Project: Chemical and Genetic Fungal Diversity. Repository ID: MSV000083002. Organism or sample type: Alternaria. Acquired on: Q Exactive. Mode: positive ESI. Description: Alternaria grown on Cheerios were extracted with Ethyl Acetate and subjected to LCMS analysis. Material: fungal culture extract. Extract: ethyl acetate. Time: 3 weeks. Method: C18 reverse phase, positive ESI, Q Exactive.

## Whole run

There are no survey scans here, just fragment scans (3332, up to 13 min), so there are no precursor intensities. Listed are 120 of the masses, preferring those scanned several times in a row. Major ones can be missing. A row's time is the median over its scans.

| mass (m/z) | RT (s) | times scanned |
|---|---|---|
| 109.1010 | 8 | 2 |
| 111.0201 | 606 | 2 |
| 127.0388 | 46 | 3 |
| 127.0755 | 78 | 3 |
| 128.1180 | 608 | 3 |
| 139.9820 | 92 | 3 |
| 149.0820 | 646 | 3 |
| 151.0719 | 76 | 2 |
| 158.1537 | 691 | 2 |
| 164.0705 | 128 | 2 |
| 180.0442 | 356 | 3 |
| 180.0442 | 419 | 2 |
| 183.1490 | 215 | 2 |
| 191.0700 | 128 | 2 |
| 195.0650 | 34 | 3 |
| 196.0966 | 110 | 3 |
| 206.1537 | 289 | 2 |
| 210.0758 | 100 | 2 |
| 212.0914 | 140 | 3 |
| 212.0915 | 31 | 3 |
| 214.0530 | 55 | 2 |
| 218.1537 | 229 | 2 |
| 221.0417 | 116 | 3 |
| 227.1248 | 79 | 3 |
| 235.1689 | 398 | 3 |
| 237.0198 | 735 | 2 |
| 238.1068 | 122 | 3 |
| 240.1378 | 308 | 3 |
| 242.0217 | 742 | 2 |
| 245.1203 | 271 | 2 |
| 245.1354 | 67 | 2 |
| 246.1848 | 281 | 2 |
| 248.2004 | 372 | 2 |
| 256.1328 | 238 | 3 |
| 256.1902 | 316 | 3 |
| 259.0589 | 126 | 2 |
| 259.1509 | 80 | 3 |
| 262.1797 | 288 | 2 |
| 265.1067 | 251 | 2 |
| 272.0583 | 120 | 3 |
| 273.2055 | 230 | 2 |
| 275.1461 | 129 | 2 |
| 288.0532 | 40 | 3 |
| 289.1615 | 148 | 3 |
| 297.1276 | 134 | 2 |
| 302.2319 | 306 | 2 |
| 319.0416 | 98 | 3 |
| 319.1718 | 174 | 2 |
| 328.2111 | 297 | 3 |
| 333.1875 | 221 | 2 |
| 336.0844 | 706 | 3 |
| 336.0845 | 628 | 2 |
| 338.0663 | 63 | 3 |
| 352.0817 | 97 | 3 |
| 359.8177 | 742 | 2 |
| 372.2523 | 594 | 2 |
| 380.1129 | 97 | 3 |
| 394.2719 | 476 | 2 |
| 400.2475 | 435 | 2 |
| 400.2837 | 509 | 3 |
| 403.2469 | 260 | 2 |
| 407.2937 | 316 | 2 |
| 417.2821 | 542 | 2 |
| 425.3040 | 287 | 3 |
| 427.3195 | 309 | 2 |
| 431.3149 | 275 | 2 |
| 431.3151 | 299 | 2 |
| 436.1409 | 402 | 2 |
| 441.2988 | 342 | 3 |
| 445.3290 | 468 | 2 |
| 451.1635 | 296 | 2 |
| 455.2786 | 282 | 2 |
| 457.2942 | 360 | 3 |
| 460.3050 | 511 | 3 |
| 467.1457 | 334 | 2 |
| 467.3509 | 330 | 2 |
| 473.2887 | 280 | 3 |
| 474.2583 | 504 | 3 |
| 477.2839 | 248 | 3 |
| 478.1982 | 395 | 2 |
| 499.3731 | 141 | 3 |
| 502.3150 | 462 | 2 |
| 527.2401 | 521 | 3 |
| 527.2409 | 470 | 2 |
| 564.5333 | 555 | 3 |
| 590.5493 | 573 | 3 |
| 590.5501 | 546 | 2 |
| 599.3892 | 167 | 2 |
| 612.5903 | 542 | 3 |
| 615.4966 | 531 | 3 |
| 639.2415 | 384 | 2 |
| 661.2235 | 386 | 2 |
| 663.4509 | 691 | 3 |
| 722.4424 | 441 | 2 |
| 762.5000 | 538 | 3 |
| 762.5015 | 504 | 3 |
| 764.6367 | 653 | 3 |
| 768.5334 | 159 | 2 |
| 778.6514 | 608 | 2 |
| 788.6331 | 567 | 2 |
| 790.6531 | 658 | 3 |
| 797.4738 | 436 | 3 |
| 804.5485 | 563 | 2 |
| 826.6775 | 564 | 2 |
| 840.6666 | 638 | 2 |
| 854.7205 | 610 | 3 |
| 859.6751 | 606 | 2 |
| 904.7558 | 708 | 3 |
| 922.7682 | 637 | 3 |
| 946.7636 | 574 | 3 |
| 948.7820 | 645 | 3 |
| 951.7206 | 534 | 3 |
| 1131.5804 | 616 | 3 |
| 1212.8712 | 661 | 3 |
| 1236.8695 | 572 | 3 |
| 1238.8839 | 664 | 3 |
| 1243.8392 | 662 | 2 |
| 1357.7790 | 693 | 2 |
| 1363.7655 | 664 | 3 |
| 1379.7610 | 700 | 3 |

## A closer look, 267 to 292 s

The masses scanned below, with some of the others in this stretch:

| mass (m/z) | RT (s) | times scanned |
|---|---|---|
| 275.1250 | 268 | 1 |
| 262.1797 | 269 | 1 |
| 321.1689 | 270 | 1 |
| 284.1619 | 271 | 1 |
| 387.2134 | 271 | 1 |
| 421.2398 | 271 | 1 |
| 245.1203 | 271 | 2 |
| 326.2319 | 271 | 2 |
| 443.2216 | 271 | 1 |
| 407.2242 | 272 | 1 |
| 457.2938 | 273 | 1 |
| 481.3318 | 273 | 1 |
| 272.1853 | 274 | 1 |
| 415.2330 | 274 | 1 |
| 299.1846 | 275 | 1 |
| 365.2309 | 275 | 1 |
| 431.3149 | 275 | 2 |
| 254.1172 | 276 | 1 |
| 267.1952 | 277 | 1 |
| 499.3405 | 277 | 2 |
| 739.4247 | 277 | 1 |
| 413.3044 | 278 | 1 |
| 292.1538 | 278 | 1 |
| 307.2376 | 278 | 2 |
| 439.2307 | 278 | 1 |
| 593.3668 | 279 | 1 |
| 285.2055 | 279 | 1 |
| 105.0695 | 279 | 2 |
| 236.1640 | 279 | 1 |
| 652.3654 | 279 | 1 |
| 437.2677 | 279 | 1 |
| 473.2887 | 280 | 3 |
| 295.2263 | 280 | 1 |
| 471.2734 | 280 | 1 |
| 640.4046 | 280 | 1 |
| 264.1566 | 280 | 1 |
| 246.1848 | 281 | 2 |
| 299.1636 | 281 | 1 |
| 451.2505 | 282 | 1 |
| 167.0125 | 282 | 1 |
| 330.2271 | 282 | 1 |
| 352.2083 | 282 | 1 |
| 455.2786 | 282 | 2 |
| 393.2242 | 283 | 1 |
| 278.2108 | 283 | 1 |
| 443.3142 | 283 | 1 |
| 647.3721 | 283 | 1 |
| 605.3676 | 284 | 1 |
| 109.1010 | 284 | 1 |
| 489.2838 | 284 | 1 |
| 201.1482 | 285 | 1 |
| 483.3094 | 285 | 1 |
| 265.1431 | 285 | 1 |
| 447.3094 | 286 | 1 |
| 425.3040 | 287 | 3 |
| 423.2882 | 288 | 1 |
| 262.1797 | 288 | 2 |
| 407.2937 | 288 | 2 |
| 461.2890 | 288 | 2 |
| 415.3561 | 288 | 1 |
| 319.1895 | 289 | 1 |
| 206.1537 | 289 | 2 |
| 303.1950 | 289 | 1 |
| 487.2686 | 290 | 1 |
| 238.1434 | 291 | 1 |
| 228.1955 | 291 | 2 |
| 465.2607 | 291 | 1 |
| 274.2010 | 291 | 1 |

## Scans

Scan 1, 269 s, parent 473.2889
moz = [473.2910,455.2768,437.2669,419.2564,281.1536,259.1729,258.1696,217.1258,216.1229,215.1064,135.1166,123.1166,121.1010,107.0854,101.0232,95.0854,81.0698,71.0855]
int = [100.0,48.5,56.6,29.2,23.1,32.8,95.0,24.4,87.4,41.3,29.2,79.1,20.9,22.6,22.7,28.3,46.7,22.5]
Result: Neutral losses: 2 H2O to 437.2669, 3 H2O to 419.2564. By mass alone: 135.1166 C10H15+, 123.1166 C9H15+, 121.1010 C9H13+, 107.0854 C8H11+, 101.0232 C4H5O3+, 95.0854 C7H11+, 81.0698 C6H9+, 71.0855 C5H11+. No formula scored well. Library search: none.

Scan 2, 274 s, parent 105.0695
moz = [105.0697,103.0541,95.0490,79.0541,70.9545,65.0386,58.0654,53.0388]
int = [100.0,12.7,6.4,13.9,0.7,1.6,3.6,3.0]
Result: Ion formula C8H9+; adduct and structure open.

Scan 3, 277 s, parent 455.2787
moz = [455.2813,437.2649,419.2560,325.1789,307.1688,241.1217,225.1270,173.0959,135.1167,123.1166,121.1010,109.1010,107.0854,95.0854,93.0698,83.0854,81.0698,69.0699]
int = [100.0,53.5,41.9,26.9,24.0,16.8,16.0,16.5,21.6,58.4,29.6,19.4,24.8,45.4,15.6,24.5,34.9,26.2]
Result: By mass alone: 135.1167 C10H15+, 123.1166 C9H15+, 121.1010 C9H13+, 109.1010 C8H13+, 107.0854 C8H11+, 95.0854 C7H11+, 93.0698 C7H9+, 83.0854 C6H11+, 81.0698 C6H9+, 69.0699 C5H9+. No formula scored well. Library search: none.

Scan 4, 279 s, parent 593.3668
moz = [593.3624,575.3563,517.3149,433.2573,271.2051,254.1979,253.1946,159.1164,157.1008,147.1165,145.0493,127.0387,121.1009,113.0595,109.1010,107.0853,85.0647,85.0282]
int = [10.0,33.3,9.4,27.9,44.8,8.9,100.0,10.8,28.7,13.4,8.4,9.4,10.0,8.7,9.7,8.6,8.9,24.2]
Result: Ion formula C33H53O9+; adduct and structure open. Class: Steroids and steroid derivatives.
Fragment ions:
- 85.0282 C4H5O2+
- 85.0647 C5H9O+
- 107.0853 C8H11+
- 109.1010 C8H13+
- 113.0595 C6H9O2+
- 121.1009 C9H13+
- 127.0387 C6H7O3+
- 145.0493 C6H9O4+
- 147.1165 C11H15+
- 157.1008 C12H13+
- 159.1164 C12H15+
- 253.1946 C19H25+
- 271.2051 C19H27O+
- 433.2573 C25H37O6+
- 517.3149 C30H45O7+ (C3H8O2 lost)
- 575.3563 C33H51O8+ (H2O lost)
- 593.3624 C33H53O9+ (precursor)

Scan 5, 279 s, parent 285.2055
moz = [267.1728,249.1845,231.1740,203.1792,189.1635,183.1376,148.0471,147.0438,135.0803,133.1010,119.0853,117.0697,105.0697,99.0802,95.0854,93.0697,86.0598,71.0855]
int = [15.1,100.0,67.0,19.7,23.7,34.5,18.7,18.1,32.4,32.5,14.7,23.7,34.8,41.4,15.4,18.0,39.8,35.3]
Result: C16H29O4+; most likely C16H28O4 as [M+H]+. No structure assigned.
Fragment ions:
- 71.0855 C5H11+
- 93.0697 C7H9+
- 95.0854 C7H11+
- 99.0802 C6H11O+
- 105.0697 C8H9+
- 117.0697 C9H9+
- 119.0853 C9H11+
- 133.1010 C10H13+
- 135.0803 C9H11O+
- 183.1376 C11H19O2+
- 189.1635 C14H21+
- 203.1792 C15H23+
- 231.1740 C16H23O+ (3 H2O lost)
- 249.1845 C16H25O2+ (2 H2O lost)
Ranked candidates for C16H28O4 [M+H]+:
- CCCCCC(=O)CCC1C(O)CC(O)C1CCC=O (in silico) (7%)
- CCCCCC(=O)CCC1CCC(O)C1CCC(=O)O (in silico) (7%)
- none of these (86%)

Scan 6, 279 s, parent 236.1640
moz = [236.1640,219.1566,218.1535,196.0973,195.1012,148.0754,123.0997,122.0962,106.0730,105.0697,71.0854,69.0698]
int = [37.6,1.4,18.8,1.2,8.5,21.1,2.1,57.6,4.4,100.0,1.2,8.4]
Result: C14H22NO2+; most likely C14H21NO2 as [M+H]+. No structure assigned.
Fragment ions:
- 69.0698 C5H9+
- 105.0697 C8H9+
- 122.0962 C8H12N+
- 148.0754 C9H10NO+ (C5H12O lost)
- 218.1535 C14H20NO+ (H2O lost)
- 236.1640 C14H22NO2+ (precursor)
Ranked candidates for C14H21NO2 [M+H]+:
- CCCC(O)CC(=O)NCCc1ccccc1 (in silico) (14%)
- CC(C)C(O)CC(=O)NCCc1ccccc1 (in silico) (4%)
- CC(C)CC(O)C(=O)NCCc1ccccc1 (in silico) (3%)
- none of these (79%)

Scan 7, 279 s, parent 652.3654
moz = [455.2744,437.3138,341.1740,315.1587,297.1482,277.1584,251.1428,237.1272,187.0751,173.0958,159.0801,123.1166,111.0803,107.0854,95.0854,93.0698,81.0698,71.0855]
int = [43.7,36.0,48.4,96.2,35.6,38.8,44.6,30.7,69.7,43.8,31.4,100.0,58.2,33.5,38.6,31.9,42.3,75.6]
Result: By mass alone: 123.1166 C9H15+, 111.0803 C7H11O+, 107.0854 C8H11+, 95.0854 C7H11+, 93.0698 C7H9+, 81.0698 C6H9+, 71.0855 C5H11+. No formula scored well. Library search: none.

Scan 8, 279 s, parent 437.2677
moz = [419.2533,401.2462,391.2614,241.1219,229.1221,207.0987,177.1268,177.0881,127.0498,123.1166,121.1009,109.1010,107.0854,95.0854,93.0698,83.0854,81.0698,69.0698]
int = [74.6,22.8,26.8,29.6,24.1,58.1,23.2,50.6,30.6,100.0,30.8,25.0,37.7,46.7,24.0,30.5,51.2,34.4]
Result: Neutral losses: 2 H2O to 401.2462, CH2O2 to 391.2614. By mass alone: 127.0498 C5H7N2O2+, 123.1166 C9H15+, 121.1009 C9H13+, 109.1010 C8H13+, 107.0854 C8H11+, 95.0854 C7H11+, 93.0698 C7H9+, 83.0854 C6H11+, 81.0698 C6H9+, 69.0698 C5H9+. No formula scored well. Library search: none.

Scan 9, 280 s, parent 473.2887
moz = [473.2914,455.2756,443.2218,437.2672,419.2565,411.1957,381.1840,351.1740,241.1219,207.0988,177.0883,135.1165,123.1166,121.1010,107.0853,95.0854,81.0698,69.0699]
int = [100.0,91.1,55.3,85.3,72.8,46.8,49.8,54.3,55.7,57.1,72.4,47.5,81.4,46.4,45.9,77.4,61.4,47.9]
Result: Best ion formula, uncertain: C28H41O6+.
Fragment ions:
- 69.0699 C5H9+
- 81.0698 C6H9+
- 95.0854 C7H11+
- 107.0853 C8H11+
- 121.1010 C9H13+
- 123.1166 C9H15+
- 135.1165 C10H15+
- 241.1219 C16H17O2+
- 419.2565 C28H35O3+ (3 H2O lost)
- 437.2672 C28H37O4+ (2 H2O lost)
- 473.2914 C28H41O6+ (precursor)

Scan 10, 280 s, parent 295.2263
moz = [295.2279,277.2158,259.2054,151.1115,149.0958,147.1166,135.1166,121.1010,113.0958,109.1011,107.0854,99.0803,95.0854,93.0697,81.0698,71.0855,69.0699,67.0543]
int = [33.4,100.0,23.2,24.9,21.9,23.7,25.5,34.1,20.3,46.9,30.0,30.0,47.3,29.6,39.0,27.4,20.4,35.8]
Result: Ion formula C18H31O3+; adduct and structure open.
Fragment ions:
- 67.0543 C5H7+
- 69.0699 C5H9+
- 71.0855 C5H11+
- 81.0698 C6H9+
- 93.0697 C7H9+
- 95.0854 C7H11+
- 99.0803 C6H11O+
- 107.0854 C8H11+
- 109.1011 C8H13+
- 113.0958 C7H13O+
- 121.1010 C9H13+
- 135.1166 C10H15+
- 147.1166 C11H15+
- 149.0958 C10H13O+
- 151.1115 C10H15O+
- 259.2054 C18H27O+ (2 H2O lost)
- 277.2158 C18H29O2+ (H2O lost)
- 295.2279 C18H31O3+ (precursor)

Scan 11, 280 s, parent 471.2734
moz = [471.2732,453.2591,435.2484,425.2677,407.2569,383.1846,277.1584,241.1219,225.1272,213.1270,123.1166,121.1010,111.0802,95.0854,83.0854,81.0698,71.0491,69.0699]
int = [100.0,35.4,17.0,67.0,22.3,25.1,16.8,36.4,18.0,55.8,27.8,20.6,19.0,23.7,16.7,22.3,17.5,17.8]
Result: Ion formula C28H39O6+; adduct and structure open.
Fragment ions:
- 69.0699 C5H9+
- 71.0491 C4H7O+
- 81.0698 C6H9+
- 83.0854 C6H11+
- 95.0854 C7H11+
- 111.0802 C7H11O+
- 121.1010 C9H13+
- 123.1166 C9H15+
- 213.1270 C15H17O+
- 225.1272 C16H17O+
- 241.1219 C16H17O2+
- 277.1584 C20H21O+
- 383.1846 C23H27O5+ (C5H12O lost)
- 407.2569 C27H35O3+ (CH2O2 + H2O lost)
- 425.2677 C27H37O4+ (CH2O2 lost)
- 471.2732 C28H39O6+ (precursor)

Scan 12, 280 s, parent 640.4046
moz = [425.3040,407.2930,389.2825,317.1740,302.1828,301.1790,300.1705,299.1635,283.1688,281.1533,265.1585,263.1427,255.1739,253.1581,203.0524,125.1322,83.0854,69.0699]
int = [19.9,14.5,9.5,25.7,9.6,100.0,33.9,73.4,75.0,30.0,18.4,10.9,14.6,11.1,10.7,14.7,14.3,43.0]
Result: By mass alone: 125.1322 C9H17+, 83.0854 C6H11+, 69.0699 C5H9+. No formula scored well. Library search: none.

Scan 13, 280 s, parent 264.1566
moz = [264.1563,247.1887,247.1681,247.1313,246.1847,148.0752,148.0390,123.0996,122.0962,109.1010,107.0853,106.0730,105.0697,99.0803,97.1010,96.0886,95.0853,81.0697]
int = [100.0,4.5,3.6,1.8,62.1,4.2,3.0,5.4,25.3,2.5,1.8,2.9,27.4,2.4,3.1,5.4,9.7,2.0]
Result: By mass alone: 122.0962 C8H12N+, 95.0853 C7H11+. No formula scored well. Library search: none.

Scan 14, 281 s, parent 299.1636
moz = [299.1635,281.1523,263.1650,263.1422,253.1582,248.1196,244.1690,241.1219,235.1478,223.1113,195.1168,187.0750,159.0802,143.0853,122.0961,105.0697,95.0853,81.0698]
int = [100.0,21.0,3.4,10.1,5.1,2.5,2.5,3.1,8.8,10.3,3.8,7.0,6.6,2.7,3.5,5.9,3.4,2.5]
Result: Ion formula C19H23O3+; adduct and structure open.
Fragment ions:
- 81.0698 C6H9+
- 95.0853 C7H11+
- 105.0697 C8H9+
- 143.0853 C11H11+
- 159.0802 C11H11O+
- 187.0750 C12H11O2+
- 195.1168 C15H15+
- 223.1113 C16H15O+ (C3H8O2 lost)
- 235.1478 C18H19+ (CH2O2 + H2O lost)
- 241.1219 C16H17O2+ (C3H6O lost)
- 248.1196 C18H16O+•
- 253.1582 C18H21O+ (CH2O2 lost)
- 263.1422 C19H19O+ (2 H2O lost)
- 281.1523 C19H21O2+ (H2O lost)
- 299.1635 C19H23O3+ (precursor)

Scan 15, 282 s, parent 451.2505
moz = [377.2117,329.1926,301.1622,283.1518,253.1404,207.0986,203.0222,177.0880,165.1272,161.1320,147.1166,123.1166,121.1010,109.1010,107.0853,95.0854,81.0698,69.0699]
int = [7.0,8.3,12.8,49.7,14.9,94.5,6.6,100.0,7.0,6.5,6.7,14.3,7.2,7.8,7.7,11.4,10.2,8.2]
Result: By mass alone: 165.1272 C11H17O+, 161.1320 C12H17+, 147.1166 C11H15+, 123.1166 C9H15+, 121.1010 C9H13+, 109.1010 C8H13+, 107.0853 C8H11+, 95.0854 C7H11+, 81.0698 C6H9+, 69.0699 C5H9+. No formula scored well. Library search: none.

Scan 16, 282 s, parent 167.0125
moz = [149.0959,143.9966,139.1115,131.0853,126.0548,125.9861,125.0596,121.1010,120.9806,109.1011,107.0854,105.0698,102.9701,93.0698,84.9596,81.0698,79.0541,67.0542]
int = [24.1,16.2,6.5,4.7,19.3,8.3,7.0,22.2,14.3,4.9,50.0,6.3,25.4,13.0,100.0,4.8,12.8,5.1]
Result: Reads as inorganic or metal-containing ion. A better scan would help confirm this.

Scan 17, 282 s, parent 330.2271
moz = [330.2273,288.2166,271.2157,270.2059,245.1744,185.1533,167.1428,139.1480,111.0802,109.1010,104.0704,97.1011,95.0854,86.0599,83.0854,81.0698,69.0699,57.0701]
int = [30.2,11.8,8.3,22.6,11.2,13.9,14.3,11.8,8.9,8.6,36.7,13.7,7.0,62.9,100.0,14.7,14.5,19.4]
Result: C17H32NO5+; most likely C17H31NO5 as [M+H]+. No structure assigned.
Fragment ions:
- 57.0701 C4H9+
- 69.0699 C5H9+
- 81.0698 C6H9+
- 83.0854 C6H11+
- 86.0599 C4H8NO+
- 95.0854 C7H11+
- 97.1011 C7H13+
- 104.0704 C4H10NO2+
- 109.1010 C8H13+
- 111.0802 C7H11O+
- 139.1480 C10H19+
- 167.1428 C11H19O+
- 185.1533 C11H21O2+
- 245.1744 C13H25O4+ (C4H7NO lost)
- 270.2059 C15H28NO3+ (C2H4O2 lost)
- 288.2166 C15H30NO4+ (C2H2O lost)
- 330.2273 C17H32NO5+ (precursor)

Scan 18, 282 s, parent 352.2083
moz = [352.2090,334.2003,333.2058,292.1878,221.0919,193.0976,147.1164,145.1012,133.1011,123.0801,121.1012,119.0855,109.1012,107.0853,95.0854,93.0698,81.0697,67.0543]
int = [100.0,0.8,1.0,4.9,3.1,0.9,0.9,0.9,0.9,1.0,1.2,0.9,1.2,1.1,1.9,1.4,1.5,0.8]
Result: Comes out with scan 17, and the two masses fit one molecule, C17H31NO5, as [M+H]+ there and [M+Na]+ here. That would make the ion C17H31NNaO5+.
Fragment ions:
- 67.0543 C5H7+
- 81.0697 C6H9+
- 93.0698 C7H9+
- 95.0854 C7H11+
- 107.0853 C8H11+
- 109.1012 C8H13+
- 119.0855 C9H11+
- 121.1012 C9H13+
- 123.0801 C8H11O+
- 133.1011 C10H13+
- 145.1012 C11H13+
- 147.1164 C11H15+
- 292.1878 C15H27NNaO3+ (C2H4O2 lost)
- 352.2090 C17H31NNaO5+ (precursor)

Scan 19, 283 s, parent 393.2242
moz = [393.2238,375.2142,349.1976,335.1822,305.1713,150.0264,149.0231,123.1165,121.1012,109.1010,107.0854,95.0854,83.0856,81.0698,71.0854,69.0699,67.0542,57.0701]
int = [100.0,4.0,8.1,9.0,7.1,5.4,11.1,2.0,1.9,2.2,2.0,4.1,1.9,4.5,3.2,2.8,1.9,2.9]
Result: Best ion formula, uncertain: C20H34NaO6+.
Fragment ions:
- 57.0701 C4H9+
- 67.0542 C5H7+
- 69.0699 C5H9+
- 71.0854 C5H11+
- 81.0698 C6H9+
- 83.0856 C6H11+
- 95.0854 C7H11+
- 107.0854 C8H11+
- 109.1010 C8H13+
- 121.1012 C9H13+
- 123.1165 C9H15+
- 149.0231 C8H5O3+
- 305.1713 C16H26NaO4+ (C4H8O2 lost)
- 335.1822 C17H28NaO5+ (C3H6O lost)
- 349.1976 C18H30NaO5+ (C2H4O lost)
- 375.2142 C20H32NaO5+ (H2O lost)
- 393.2238 C20H34NaO6+ (precursor)

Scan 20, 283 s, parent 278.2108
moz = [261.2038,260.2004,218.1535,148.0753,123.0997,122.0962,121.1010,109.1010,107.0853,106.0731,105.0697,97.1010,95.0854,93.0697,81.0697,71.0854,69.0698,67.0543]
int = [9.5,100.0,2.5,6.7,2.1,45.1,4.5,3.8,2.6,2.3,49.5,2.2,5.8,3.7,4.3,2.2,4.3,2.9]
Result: C17H28NO2+; most likely C17H27NO2 as [M+H]+. No structure assigned. Class: Fatty Acyls.
Fragment ions:
- 69.0698 C5H9+
- 81.0697 C6H9+
- 95.0854 C7H11+
- 105.0697 C8H9+
- 121.1010 C9H13+
- 122.0962 C8H12N+
- 148.0753 C9H10NO+
- 260.2004 C17H26NO+ (H2O lost)

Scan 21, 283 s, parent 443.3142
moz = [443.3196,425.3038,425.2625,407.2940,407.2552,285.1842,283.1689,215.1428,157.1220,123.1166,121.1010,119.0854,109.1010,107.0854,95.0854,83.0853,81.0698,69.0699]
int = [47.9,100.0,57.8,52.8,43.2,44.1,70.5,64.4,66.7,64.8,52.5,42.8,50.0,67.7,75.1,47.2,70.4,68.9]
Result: Ion formula C28H43O4+; adduct and structure open.
Fragment ions:
- 69.0699 C5H9+
- 81.0698 C6H9+
- 83.0853 C6H11+
- 95.0854 C7H11+
- 107.0854 C8H11+
- 109.1010 C8H13+
- 119.0854 C9H11+
- 121.1010 C9H13+
- 123.1166 C9H15+
- 157.1220 C9H17O2+
- 215.1428 C15H19O+
- 283.1689 C19H23O2+
- 285.1842 C19H25O2+
- 407.2940 C28H39O2+ (2 H2O lost)
- 425.3038 C28H41O3+ (H2O lost)
- 443.3196 C28H43O4+ (precursor)

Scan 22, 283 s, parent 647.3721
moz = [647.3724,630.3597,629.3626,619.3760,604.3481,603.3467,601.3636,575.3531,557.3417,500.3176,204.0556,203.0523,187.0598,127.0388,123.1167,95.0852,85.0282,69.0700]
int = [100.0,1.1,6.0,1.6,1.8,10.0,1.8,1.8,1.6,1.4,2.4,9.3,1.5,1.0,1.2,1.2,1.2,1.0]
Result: C30H52N6NaO8+; most likely C30H52N6O8 as [M+Na]+. No structure assigned. Class: Carboxylic acids and derivatives.
Fragment ions:
- 69.0700 C5H9+
- 85.0282 C4H5O2+
- 95.0852 C7H11+
- 123.1167 C9H15+
- 127.0388 C6H7O3+
- 187.0598 C8H11O5+
- 500.3176 C24H47NNaO8+
- 603.3467 C28H48N6NaO7+ (C2H4O lost)
- 619.3760 C29H52N6NaO7+ (CO lost)
- 629.3626 C30H50N6NaO7+ (H2O lost)
- 647.3724 C30H52N6NaO8+ (precursor)

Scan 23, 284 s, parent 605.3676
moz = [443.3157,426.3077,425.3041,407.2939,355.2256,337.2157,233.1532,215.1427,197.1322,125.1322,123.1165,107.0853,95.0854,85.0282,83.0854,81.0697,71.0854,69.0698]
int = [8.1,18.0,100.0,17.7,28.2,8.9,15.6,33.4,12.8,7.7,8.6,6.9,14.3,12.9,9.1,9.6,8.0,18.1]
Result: C34H53O9+; most likely C34H52O9 as [M+H]+. No structure assigned.
Fragment ions:
- 69.0698 C5H9+
- 71.0854 C5H11+
- 81.0697 C6H9+
- 83.0854 C6H11+
- 85.0282 C4H5O2+
- 95.0854 C7H11+
- 107.0853 C8H11+
- 123.1165 C9H15+
- 125.1322 C9H17+
- 197.1322 C15H17+
- 215.1427 C15H19O+
- 233.1532 C15H21O2+
- 337.2157 C23H29O2+
- 355.2256 C23H31O3+
- 407.2939 C28H39O2+
- 425.3041 C28H41O3+
- 443.3157 C28H43O4+

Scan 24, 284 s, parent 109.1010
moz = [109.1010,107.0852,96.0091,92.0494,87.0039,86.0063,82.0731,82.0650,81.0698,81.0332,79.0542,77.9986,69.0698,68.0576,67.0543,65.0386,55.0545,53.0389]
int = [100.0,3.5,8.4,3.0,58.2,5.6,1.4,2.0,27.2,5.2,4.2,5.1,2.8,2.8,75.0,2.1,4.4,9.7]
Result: Ion formula C8H13+; adduct and structure open. May be an in-source fragment.
Fragment ions:
- 53.0389 C4H5+ (C4H8 lost)
- 55.0545 C4H7+ (C4H6 lost)
- 67.0543 C5H7+ (C3H6 lost)
- 79.0542 C6H7+ (C2H6 lost)
- 81.0698 C6H9+ (C2H4 lost)
- 109.1010 C8H13+ (precursor)

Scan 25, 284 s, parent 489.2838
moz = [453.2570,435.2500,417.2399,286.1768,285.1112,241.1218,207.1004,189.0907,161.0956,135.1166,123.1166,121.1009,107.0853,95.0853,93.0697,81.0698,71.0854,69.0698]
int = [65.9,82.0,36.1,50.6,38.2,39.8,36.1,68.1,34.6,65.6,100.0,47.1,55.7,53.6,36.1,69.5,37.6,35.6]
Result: Best ion formula, uncertain: C28H41O7+.
Fragment ions:
- 69.0698 C5H9+
- 71.0854 C5H11+
- 81.0698 C6H9+
- 93.0697 C7H9+
- 95.0853 C7H11+
- 107.0853 C8H11+
- 121.1009 C9H13+
- 123.1166 C9H15+
- 135.1166 C10H15+
- 161.0956 C11H13O+
- 189.0907 C12H13O2+
- 207.1004 C12H15O3+
- 241.1218 C16H17O2+
- 285.1112 C17H17O4+

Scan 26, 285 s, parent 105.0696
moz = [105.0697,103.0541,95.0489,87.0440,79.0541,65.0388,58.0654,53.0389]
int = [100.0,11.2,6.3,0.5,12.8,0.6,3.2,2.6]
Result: Ion formula C8H9+; adduct and structure open. May be an in-source fragment.

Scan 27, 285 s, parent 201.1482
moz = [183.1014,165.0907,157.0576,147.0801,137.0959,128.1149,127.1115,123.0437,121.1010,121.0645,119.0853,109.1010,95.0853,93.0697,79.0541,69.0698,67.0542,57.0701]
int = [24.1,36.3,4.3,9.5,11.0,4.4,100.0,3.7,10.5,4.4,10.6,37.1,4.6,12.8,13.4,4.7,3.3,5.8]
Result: C11H21O3+; most likely C11H20O3 as [M+H]+. No structure assigned.
Fragment ions:
- 57.0701 C4H9+
- 69.0698 C5H9+
- 79.0541 C6H7+
- 93.0697 C7H9+
- 95.0853 C7H11+
- 109.1010 C8H13+ (C3H8O3 lost)
- 119.0853 C9H11+
- 121.0645 C8H9O+
- 121.1010 C9H13+
- 127.1115 C8H15O+ (C3H6O2 lost)
- 137.0959 C9H13O+

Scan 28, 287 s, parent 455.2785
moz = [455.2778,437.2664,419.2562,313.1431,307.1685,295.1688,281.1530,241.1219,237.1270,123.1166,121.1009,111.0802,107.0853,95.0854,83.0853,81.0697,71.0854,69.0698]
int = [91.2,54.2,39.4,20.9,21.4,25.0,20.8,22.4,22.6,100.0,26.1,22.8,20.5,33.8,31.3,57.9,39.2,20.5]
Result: Ion formula C28H39O5+; adduct and structure open.
Fragment ions:
- 69.0698 C5H9+
- 71.0854 C5H11+
- 81.0697 C6H9+
- 83.0853 C6H11+
- 95.0854 C7H11+
- 107.0853 C8H11+
- 111.0802 C7H11O+
- 121.1009 C9H13+
- 123.1166 C9H15+
- 237.1270 C17H17O+
- 241.1219 C16H17O2+
- 281.1530 C19H21O2+
- 295.1688 C20H23O2+
- 307.1685 C21H23O2+
- 313.1431 C19H21O4+
- 419.2562 C28H35O3+ (2 H2O lost)
- 437.2664 C28H37O4+ (H2O lost)
- 455.2778 C28H39O5+ (precursor)

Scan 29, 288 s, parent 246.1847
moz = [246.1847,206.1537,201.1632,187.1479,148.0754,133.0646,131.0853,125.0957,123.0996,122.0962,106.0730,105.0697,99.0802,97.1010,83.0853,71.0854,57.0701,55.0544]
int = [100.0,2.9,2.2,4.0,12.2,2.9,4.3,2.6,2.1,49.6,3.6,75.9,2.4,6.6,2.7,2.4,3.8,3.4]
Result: Ion formula C16H24NO+; adduct and structure open.
Fragment ions:
- 55.0544 C4H7+
- 57.0701 C4H9+
- 97.1010 C7H13+
- 105.0697 C8H9+
- 122.0962 C8H12N+
- 131.0853 C10H11+
- 148.0754 C9H10NO+ (C7H14 lost)
- 187.1479 C14H19+ (C2H5NO lost)
- 246.1847 C16H24NO+ (precursor)

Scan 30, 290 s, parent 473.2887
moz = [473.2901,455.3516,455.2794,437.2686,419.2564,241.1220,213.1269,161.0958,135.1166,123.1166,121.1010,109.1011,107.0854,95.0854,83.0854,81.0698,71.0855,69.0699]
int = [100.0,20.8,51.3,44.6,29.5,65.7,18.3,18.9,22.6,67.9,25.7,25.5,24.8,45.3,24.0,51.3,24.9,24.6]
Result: Best ion formula, uncertain: C28H41O6+.
Fragment ions:
- 69.0699 C5H9+
- 71.0855 C5H11+
- 81.0698 C6H9+
- 83.0854 C6H11+
- 95.0854 C7H11+
- 107.0854 C8H11+
- 109.1011 C8H13+
- 121.1010 C9H13+
- 123.1166 C9H15+
- 135.1166 C10H15+
- 161.0958 C11H13O+
- 213.1269 C15H17O+
- 241.1220 C16H17O2+
- 419.2564 C28H35O3+ (3 H2O lost)
- 437.2686 C28H37O4+ (2 H2O lost)
- 455.2794 C28H39O5+ (H2O lost)
- 473.2901 C28H41O6+ (precursor)

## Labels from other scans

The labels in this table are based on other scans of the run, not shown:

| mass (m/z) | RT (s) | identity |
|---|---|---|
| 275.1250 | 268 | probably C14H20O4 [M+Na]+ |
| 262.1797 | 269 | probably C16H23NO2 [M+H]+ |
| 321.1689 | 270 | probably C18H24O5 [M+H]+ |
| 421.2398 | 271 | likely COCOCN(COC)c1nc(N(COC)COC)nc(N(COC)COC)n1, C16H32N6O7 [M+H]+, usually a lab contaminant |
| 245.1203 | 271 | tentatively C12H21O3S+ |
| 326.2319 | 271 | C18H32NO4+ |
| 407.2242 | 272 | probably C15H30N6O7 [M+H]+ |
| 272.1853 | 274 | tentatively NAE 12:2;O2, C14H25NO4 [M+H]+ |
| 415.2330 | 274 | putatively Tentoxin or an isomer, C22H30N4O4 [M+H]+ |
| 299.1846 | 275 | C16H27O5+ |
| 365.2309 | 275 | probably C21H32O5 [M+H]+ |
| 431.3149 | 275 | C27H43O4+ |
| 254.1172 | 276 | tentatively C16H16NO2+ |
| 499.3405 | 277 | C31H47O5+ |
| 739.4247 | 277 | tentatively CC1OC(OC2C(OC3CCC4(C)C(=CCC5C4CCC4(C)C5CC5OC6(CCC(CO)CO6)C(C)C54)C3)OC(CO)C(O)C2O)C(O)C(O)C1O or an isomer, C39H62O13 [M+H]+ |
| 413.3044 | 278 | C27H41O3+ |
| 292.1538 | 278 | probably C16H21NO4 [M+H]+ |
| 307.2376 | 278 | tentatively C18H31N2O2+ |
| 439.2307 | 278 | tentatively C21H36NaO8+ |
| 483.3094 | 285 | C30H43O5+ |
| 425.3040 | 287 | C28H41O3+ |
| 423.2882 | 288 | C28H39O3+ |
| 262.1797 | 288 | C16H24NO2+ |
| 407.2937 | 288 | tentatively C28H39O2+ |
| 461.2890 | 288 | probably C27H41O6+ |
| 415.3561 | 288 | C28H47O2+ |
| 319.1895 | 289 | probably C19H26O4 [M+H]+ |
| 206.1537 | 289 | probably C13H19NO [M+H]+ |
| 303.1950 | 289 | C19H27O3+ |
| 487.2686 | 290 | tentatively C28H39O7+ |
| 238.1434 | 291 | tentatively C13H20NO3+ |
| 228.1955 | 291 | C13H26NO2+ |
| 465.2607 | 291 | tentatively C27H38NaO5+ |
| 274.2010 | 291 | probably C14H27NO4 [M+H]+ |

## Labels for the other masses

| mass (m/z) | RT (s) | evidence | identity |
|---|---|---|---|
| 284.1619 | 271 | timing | probably [M+Na]+ of the molecule that gives 262.1797 (C16H23NO2) |
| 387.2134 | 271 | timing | probably [M+Na]+ of the molecule that gives 365.2309 (C21H32O5) |
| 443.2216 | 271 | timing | probably [M+Na]+ of the molecule that gives 421.2398 (likely COCOCN(COC)c1nc(N(COC)COC)nc(N(COC)COC)n1), usually a lab contaminant |
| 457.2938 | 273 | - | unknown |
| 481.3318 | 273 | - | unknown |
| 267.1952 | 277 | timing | probably [M+H-H2O]+ of the molecule that gives 285.2055 (C16H28O4) |
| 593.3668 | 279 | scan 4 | C33H53O9+ |
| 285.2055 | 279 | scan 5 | probably C16H28O4 [M+H]+ |
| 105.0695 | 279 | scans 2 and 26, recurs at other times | probably C8H9+ (perhaps background, or a peak's tail) |
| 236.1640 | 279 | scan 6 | probably C14H21NO2 [M+H]+ |
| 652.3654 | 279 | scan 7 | unknown |
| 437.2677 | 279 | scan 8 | unknown |
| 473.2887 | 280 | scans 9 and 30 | tentatively C28H41O6+ |
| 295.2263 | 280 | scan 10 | C18H31O3+ |
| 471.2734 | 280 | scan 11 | C28H39O6+ |
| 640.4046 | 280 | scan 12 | unknown |
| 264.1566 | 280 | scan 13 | unknown |
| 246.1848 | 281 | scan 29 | C16H24NO+ |
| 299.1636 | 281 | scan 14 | C19H23O3+ |
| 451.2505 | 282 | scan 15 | unknown |
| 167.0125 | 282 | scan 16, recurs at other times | probably an inorganic or metal-containing ion (perhaps background, or a peak's tail) |
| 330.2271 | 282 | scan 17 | probably C17H31NO5 [M+H]+ |
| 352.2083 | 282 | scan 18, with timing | probably [M+Na]+ of the molecule that gives 330.2271 (C17H31NO5) |
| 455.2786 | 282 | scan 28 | C28H39O5+ |
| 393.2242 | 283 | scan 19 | tentatively C20H34NaO6+ |
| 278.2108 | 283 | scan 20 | probably C17H27NO2 [M+H]+ |
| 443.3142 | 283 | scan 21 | C28H43O4+ |
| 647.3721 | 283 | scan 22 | probably C30H52N6O8 [M+Na]+ |
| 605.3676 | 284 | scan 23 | probably C34H52O9 [M+H]+ |
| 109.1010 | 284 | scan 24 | C8H13+ |
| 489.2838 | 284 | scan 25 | tentatively C28H41O7+ |
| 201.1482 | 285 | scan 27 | probably C11H20O3 [M+H]+ |
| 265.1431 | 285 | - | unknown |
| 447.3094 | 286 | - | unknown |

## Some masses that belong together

- At 269 s, 2 masses probably come from one molecule, C16H23NO2: 262.1797 [M+H]+ and 284.1619 [M+Na]+.
- At 271 s, 2 masses probably come from one molecule, likely COCOCN(COC)c1nc(N(COC)COC)nc(N(COC)COC)n1 (C16H32N6O7), usually a lab contaminant: 421.2398 [M+H]+ and 443.2216 [M+Na]+.
- At 275 s, 2 masses probably come from one molecule, C21H32O5: 365.2309 [M+H]+ and 387.2134 [M+Na]+.
- At 279 s, 2 masses probably come from one molecule, C16H28O4: 285.2055 [M+H]+ and 267.1952 [M+H-H2O]+.
- At 282 s, 2 masses probably come from one molecule, C17H31NO5: 330.2271 [M+H]+ and 352.2083 [M+Na]+.